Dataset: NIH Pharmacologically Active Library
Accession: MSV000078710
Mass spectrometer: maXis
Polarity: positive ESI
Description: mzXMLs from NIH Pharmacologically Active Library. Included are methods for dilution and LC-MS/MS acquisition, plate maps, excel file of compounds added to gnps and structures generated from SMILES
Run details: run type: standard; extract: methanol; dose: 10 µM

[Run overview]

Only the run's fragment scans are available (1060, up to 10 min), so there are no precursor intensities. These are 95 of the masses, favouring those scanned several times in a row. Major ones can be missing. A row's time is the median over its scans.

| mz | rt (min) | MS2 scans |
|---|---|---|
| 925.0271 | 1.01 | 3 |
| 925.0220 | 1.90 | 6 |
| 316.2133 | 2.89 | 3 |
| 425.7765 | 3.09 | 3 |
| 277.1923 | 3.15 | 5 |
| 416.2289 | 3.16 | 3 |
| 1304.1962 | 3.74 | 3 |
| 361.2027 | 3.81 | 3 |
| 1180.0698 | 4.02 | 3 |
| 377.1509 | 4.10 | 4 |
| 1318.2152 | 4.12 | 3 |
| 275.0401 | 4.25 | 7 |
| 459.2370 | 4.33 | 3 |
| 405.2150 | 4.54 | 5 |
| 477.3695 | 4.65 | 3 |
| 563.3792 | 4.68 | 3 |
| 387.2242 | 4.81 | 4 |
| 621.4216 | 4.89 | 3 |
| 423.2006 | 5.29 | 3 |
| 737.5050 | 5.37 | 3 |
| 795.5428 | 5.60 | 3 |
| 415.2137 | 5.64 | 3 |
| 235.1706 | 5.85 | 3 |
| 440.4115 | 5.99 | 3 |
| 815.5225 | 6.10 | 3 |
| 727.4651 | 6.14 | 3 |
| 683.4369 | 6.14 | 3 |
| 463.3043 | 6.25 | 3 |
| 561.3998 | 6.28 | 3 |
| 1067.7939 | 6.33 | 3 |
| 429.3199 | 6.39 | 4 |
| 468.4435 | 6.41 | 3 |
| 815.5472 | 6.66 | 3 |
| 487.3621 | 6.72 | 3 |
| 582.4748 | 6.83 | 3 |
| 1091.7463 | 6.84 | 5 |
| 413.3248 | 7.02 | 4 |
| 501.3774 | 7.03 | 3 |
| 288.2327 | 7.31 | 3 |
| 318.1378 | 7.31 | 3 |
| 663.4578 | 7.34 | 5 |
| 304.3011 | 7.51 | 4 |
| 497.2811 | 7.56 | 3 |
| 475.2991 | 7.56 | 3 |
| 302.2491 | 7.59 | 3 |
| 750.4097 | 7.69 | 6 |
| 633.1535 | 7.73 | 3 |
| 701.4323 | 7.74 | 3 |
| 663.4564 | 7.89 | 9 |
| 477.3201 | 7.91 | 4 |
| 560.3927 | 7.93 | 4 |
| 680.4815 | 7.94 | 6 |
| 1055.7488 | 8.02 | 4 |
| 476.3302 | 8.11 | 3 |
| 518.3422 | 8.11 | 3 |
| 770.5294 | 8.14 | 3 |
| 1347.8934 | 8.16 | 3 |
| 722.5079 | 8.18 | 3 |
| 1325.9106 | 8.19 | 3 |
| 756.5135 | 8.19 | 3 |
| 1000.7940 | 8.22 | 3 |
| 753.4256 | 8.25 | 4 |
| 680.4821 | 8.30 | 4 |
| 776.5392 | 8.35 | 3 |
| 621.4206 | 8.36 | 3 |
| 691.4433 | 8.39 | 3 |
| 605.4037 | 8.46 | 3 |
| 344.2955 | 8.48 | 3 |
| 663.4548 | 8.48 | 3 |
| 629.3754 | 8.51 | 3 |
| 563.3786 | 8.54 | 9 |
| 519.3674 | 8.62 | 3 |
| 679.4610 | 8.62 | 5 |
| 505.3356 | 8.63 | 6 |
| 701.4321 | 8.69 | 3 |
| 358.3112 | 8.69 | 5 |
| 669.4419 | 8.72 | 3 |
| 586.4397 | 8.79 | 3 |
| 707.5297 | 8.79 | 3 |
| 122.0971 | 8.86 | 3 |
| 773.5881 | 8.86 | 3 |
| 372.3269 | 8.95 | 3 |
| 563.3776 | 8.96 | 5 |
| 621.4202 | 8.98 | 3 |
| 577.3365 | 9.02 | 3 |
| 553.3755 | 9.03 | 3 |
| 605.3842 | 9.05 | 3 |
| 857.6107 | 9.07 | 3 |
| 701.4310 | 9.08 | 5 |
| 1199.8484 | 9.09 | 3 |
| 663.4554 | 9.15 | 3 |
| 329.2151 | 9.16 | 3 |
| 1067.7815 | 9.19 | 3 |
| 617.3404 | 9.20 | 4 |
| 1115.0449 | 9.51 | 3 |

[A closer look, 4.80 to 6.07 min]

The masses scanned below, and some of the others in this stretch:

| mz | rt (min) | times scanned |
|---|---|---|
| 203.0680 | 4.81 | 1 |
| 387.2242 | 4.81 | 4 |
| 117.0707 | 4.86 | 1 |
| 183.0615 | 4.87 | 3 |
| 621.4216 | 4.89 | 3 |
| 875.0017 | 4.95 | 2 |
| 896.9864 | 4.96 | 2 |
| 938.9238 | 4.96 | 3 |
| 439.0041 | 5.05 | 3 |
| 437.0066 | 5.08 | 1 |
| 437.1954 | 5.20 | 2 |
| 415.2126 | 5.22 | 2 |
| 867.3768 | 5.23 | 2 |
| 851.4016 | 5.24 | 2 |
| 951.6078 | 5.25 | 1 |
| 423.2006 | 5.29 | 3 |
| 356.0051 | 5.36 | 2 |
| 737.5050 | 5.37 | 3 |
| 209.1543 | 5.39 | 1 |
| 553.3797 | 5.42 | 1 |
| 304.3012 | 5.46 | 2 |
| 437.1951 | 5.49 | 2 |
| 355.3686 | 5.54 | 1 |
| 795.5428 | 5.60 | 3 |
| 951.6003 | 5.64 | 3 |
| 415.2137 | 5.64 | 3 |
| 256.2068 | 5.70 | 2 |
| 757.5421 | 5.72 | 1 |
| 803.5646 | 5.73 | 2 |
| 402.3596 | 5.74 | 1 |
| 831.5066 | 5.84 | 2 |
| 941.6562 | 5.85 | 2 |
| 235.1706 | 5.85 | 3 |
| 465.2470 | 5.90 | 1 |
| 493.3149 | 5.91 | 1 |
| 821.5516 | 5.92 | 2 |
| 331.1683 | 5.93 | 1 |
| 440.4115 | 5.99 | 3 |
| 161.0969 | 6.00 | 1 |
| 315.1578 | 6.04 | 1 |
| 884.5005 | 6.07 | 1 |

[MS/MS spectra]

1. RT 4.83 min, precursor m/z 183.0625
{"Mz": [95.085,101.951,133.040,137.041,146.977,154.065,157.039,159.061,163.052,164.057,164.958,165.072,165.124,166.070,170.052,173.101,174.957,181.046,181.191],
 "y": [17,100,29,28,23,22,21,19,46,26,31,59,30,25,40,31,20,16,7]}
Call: Ion formula probably C13H8F+. Possibly formed in the source. Much of the strong signal is not assigned to this ion.

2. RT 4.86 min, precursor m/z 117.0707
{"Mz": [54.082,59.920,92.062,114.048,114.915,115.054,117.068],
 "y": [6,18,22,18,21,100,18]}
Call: Ion formula probably C9H9+.

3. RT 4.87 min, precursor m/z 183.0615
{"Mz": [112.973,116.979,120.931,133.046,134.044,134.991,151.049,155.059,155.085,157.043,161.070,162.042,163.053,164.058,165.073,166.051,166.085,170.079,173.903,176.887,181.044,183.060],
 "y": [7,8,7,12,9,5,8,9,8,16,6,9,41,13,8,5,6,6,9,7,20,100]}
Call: Ion formula probably C13H8F+. Possibly formed in the source.

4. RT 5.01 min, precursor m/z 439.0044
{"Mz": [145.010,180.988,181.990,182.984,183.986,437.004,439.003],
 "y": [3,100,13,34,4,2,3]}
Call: Likely inorganic or metal-containing ion.

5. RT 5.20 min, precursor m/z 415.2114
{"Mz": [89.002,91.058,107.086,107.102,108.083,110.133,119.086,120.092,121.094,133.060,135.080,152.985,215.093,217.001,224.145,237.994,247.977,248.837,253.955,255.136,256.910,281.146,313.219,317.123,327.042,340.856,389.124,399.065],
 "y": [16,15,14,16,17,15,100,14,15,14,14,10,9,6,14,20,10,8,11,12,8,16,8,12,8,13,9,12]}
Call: Ion formula probably C24H31O6+. Much of the strong signal is not assigned to this ion.

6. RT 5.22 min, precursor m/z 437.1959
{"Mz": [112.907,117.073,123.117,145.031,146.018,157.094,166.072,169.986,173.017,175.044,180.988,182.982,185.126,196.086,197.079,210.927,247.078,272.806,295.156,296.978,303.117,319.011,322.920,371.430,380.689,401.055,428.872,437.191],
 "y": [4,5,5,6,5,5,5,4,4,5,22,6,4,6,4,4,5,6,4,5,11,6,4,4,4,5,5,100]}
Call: Ion formula probably C24H30NaO6+. This ion alone may not settle the call.

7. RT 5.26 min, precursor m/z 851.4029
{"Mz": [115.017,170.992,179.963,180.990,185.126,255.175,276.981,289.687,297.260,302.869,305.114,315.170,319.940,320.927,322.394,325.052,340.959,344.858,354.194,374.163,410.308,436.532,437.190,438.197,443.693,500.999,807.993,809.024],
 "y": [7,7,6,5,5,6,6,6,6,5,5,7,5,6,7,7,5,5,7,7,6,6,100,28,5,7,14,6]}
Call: Ion formula probably C48H60NaO12+. A better scan would help confirm this.
Annotated peaks: 297.260 C22H33+ | 255.175 C18H23O+

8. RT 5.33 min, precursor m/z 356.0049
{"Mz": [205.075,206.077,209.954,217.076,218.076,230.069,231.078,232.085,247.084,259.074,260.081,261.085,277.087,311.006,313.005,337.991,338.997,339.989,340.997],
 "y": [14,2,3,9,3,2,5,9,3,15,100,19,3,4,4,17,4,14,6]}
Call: Ion C16H11BrN3O2+, likely [M+H]+ of C16H10BrN3O2; structure open. Likely class: Indoles and derivatives.
Chance of each structure for C16H10BrN3O2 [M+H]+: 6-bromoindirubin-3'-oxime, ON=C1C(=C2C(O)=Nc3cc(Br)ccc32)Nc2ccccc21, p=0.18 | something else, p=0.82
Annotated peaks: 337.991 C16H9BrN3O+ (loss of H2O) | 260.081 C16H10N3O+ (loss of HBrO) | 232.085 C15H10N3+ (loss of CHBrO2) | 217.076 C15H9N2+ (loss of CH2BrNO2) | 205.075 C14H9N2+ (loss of C2H2BrNO2)

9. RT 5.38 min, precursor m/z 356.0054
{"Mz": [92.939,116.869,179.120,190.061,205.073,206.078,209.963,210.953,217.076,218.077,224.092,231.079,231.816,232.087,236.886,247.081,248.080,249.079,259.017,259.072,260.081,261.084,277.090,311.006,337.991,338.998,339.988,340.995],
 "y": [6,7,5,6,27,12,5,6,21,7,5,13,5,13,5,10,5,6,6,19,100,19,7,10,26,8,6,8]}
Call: Ion C16H11BrN3O2+, likely [M+H]+ of C16H10BrN3O2; structure open.
Chance of each structure for C16H10BrN3O2 [M+H]+: 6-bromoindirubin-3'-oxime, ON=C1C(=C2C(O)=Nc3cc(Br)ccc32)Nc2ccccc21, p=0.18 | something else, p=0.82
Annotated peaks: 337.991 C16H9BrN3O+ (loss of H2O) | 260.081 C16H10N3O+ (loss of HBrO) | 248.080 C15H10N3O+ (loss of CHBrO) | 232.087 C15H10N3+ (loss of CHBrO2) | 217.076 C15H9N2+ (loss of CH2BrNO2) | 205.073 C14H9N2+ (loss of C2H2BrNO2) | 190.061 C9H8N3O2+ (loss of C7H3Br)

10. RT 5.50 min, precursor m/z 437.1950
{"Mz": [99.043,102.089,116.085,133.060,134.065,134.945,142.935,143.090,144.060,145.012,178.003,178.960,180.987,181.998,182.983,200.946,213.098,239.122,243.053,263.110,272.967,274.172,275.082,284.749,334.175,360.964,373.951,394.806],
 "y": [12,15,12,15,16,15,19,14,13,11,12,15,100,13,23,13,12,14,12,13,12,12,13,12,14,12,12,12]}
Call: Ion formula probably C24H30NaO6+. This ion alone may not settle the call. Much of the strong signal is not assigned to this ion.

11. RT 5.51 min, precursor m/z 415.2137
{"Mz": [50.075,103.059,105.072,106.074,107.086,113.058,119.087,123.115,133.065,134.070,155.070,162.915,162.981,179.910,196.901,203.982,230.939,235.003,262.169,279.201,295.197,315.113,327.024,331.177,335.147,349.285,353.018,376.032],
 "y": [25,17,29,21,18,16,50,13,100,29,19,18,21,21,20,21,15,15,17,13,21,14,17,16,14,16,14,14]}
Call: Ion formula probably C22H32NaO6+. A better scan would help confirm this.

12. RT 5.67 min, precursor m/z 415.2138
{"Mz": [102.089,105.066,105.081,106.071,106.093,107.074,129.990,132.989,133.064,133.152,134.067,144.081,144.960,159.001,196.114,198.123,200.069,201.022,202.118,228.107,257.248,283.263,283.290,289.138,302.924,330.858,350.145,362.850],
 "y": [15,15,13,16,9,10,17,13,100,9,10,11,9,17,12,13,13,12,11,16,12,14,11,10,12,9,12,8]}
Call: Ion formula probably C24H31O6+. A better scan would help confirm this. Much of the strong signal is not assigned to this ion.

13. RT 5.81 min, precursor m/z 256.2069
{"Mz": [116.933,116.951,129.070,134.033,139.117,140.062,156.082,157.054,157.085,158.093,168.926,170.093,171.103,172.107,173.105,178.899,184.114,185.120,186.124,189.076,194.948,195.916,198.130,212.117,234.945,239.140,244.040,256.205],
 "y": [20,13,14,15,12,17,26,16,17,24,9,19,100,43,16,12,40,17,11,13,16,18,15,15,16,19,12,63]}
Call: Ion formula probably C18H26N+. Much of the strong signal is not assigned to this ion.

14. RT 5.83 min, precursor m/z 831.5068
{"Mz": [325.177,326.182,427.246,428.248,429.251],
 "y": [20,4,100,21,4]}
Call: Composition C48H72NaO10+; not identified further.

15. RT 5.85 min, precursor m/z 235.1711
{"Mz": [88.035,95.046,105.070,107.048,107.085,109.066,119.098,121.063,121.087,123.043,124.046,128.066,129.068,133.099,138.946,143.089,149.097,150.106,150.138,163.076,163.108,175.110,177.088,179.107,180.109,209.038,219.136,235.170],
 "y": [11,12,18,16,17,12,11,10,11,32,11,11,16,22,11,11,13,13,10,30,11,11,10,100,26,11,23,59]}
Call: Ion C15H23O2+, likely [M+H]+ of C15H22O2; structure open.
Annotated peaks: 235.170 precursor | 219.136 C14H19O2+ (loss of CH4) | 179.107 C11H15O2+ (loss of C4H8) | 175.110 C12H15O+ (loss of C3H8O) | 163.076 C10H11O2+ (loss of C5H12) | 149.097 C10H13O+ (loss of C5H10O) | 133.099 C10H13+ (loss of C5H10O2) | 129.068 C10H9+ | 123.043 C7H7O2+ (loss of C8H16) | 121.063 C8H9O+ (loss of C7H14O) | 109.066 C7H9O+ (loss of C8H14O) | 107.085 C8H11+ (loss of C7H12O2) | 107.048 C7H7O+ (loss of C8H16O) | 105.070 C8H9+ (loss of C7H14O2)

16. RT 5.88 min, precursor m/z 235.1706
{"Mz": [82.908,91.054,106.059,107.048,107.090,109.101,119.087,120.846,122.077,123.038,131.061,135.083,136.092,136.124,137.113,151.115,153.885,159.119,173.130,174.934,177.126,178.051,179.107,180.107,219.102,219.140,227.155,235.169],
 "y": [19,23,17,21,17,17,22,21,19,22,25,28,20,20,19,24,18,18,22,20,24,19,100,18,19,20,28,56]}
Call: Ion formula probably C15H23O2+. Much of the strong signal is not assigned to this ion.

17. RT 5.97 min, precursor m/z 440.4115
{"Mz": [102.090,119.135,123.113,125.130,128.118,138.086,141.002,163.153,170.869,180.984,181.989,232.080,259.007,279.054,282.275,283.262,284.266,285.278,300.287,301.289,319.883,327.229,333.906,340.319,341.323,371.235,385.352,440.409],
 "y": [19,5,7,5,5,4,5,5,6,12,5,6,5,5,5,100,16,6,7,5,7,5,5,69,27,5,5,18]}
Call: Ion C27H54NO3+, likely [M+H]+ of C27H53NO3; structure open. Likely class: Fatty Acyls.
Chance of each structure for C27H53NO3 [M+H]+: CCCCCCCCCCCCCCCC(=O)OCCN1C(C)(C)CC(O)CC1(C)C (in silico), p=0.21 | something else, p=0.79
Annotated peaks: 440.409 precursor | 340.319 C21H42NO2+ (loss of C6H12O) | 300.287 C18H38NO2+ (loss of C9H16O) | 285.278 C18H37O2+ (loss of C9H17NO) | 283.262 C18H35O2+ (loss of C9H19NO) | 282.275 C18H36NO+ (loss of C9H18O2) | 125.130 C9H17+ | 102.090 C5H12NO+

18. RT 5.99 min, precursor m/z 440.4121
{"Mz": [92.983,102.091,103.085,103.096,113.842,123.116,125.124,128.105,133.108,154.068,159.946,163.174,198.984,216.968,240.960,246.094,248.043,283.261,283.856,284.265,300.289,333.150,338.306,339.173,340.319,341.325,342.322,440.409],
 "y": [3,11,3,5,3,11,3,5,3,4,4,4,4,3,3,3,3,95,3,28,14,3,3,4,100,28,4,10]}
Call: Ion C27H54NO3+, likely [M+H]+ of C27H53NO3; structure open. Likely class: Fatty Acyls.
Chance of each structure for C27H53NO3 [M+H]+: CCCCCCCCCCCCCCCC(=O)OCCN1C(C)(C)CC(O)CC1(C)C (in silico), p=0.21 | something else, p=0.79
Annotated peaks: 440.409 precursor | 340.319 C21H42NO2+ (loss of C6H12O) | 300.289 C18H38NO2+ (loss of C9H16O) | 283.261 C18H35O2+ (loss of C9H19NO) | 128.105 C7H14NO+ | 123.116 C9H15+ | 102.091 C5H12NO+

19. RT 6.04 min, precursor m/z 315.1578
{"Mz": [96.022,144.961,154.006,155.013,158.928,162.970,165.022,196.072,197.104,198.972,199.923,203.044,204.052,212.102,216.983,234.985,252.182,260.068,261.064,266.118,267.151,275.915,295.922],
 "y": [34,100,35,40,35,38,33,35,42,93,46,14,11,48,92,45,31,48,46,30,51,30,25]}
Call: Ion formula probably C17H24NaO4+. This ion alone may not settle the call. Much of the strong signal is not assigned to this ion.

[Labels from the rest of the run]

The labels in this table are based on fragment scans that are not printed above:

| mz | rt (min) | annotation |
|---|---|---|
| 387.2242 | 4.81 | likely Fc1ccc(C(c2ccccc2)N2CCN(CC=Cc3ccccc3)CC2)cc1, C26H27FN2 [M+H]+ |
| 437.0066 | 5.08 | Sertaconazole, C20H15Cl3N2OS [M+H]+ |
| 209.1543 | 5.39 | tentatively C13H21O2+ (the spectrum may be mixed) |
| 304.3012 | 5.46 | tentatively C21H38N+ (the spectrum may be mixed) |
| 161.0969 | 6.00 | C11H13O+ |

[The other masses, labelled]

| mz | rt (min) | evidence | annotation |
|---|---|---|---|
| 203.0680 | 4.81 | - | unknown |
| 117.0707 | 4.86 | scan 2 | tentatively C9H9+ |
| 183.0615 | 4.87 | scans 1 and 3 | tentatively C13H8F+ (the spectrum may be mixed) |
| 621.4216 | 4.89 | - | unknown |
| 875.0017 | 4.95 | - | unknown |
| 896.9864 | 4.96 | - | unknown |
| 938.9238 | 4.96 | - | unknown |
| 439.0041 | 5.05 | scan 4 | probably an inorganic or metal-containing ion |
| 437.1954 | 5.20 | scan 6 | tentatively C24H30NaO6+ |
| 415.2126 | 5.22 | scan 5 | tentatively C24H31O6+ (the spectrum may be mixed) |
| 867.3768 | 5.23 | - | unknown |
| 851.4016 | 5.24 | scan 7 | tentatively C48H60NaO12+ |
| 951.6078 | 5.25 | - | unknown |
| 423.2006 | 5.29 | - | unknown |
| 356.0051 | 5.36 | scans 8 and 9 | probably C16H10BrN3O2 [M+H]+ |
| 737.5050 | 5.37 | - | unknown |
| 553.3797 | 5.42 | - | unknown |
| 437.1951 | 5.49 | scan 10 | tentatively C24H30NaO6+ (the spectrum may be mixed) |
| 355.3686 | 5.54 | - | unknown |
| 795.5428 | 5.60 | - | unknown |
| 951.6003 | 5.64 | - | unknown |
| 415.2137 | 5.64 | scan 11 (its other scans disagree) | tentatively C22H32NaO6+ |
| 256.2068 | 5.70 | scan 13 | tentatively C18H26N+ (the spectrum may be mixed) |
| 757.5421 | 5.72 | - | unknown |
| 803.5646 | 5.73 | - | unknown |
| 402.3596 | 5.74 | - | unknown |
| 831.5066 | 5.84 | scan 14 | C48H72NaO10+ |
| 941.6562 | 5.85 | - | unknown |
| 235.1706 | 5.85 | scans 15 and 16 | probably C15H22O2 [M+H]+ |
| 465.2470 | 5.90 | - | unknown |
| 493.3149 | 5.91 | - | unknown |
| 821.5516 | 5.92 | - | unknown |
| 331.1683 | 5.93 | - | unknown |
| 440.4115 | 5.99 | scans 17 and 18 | probably C27H53NO3 [M+H]+ |
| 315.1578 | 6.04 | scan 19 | tentatively C17H24NaO4+ (the spectrum may be mixed) |
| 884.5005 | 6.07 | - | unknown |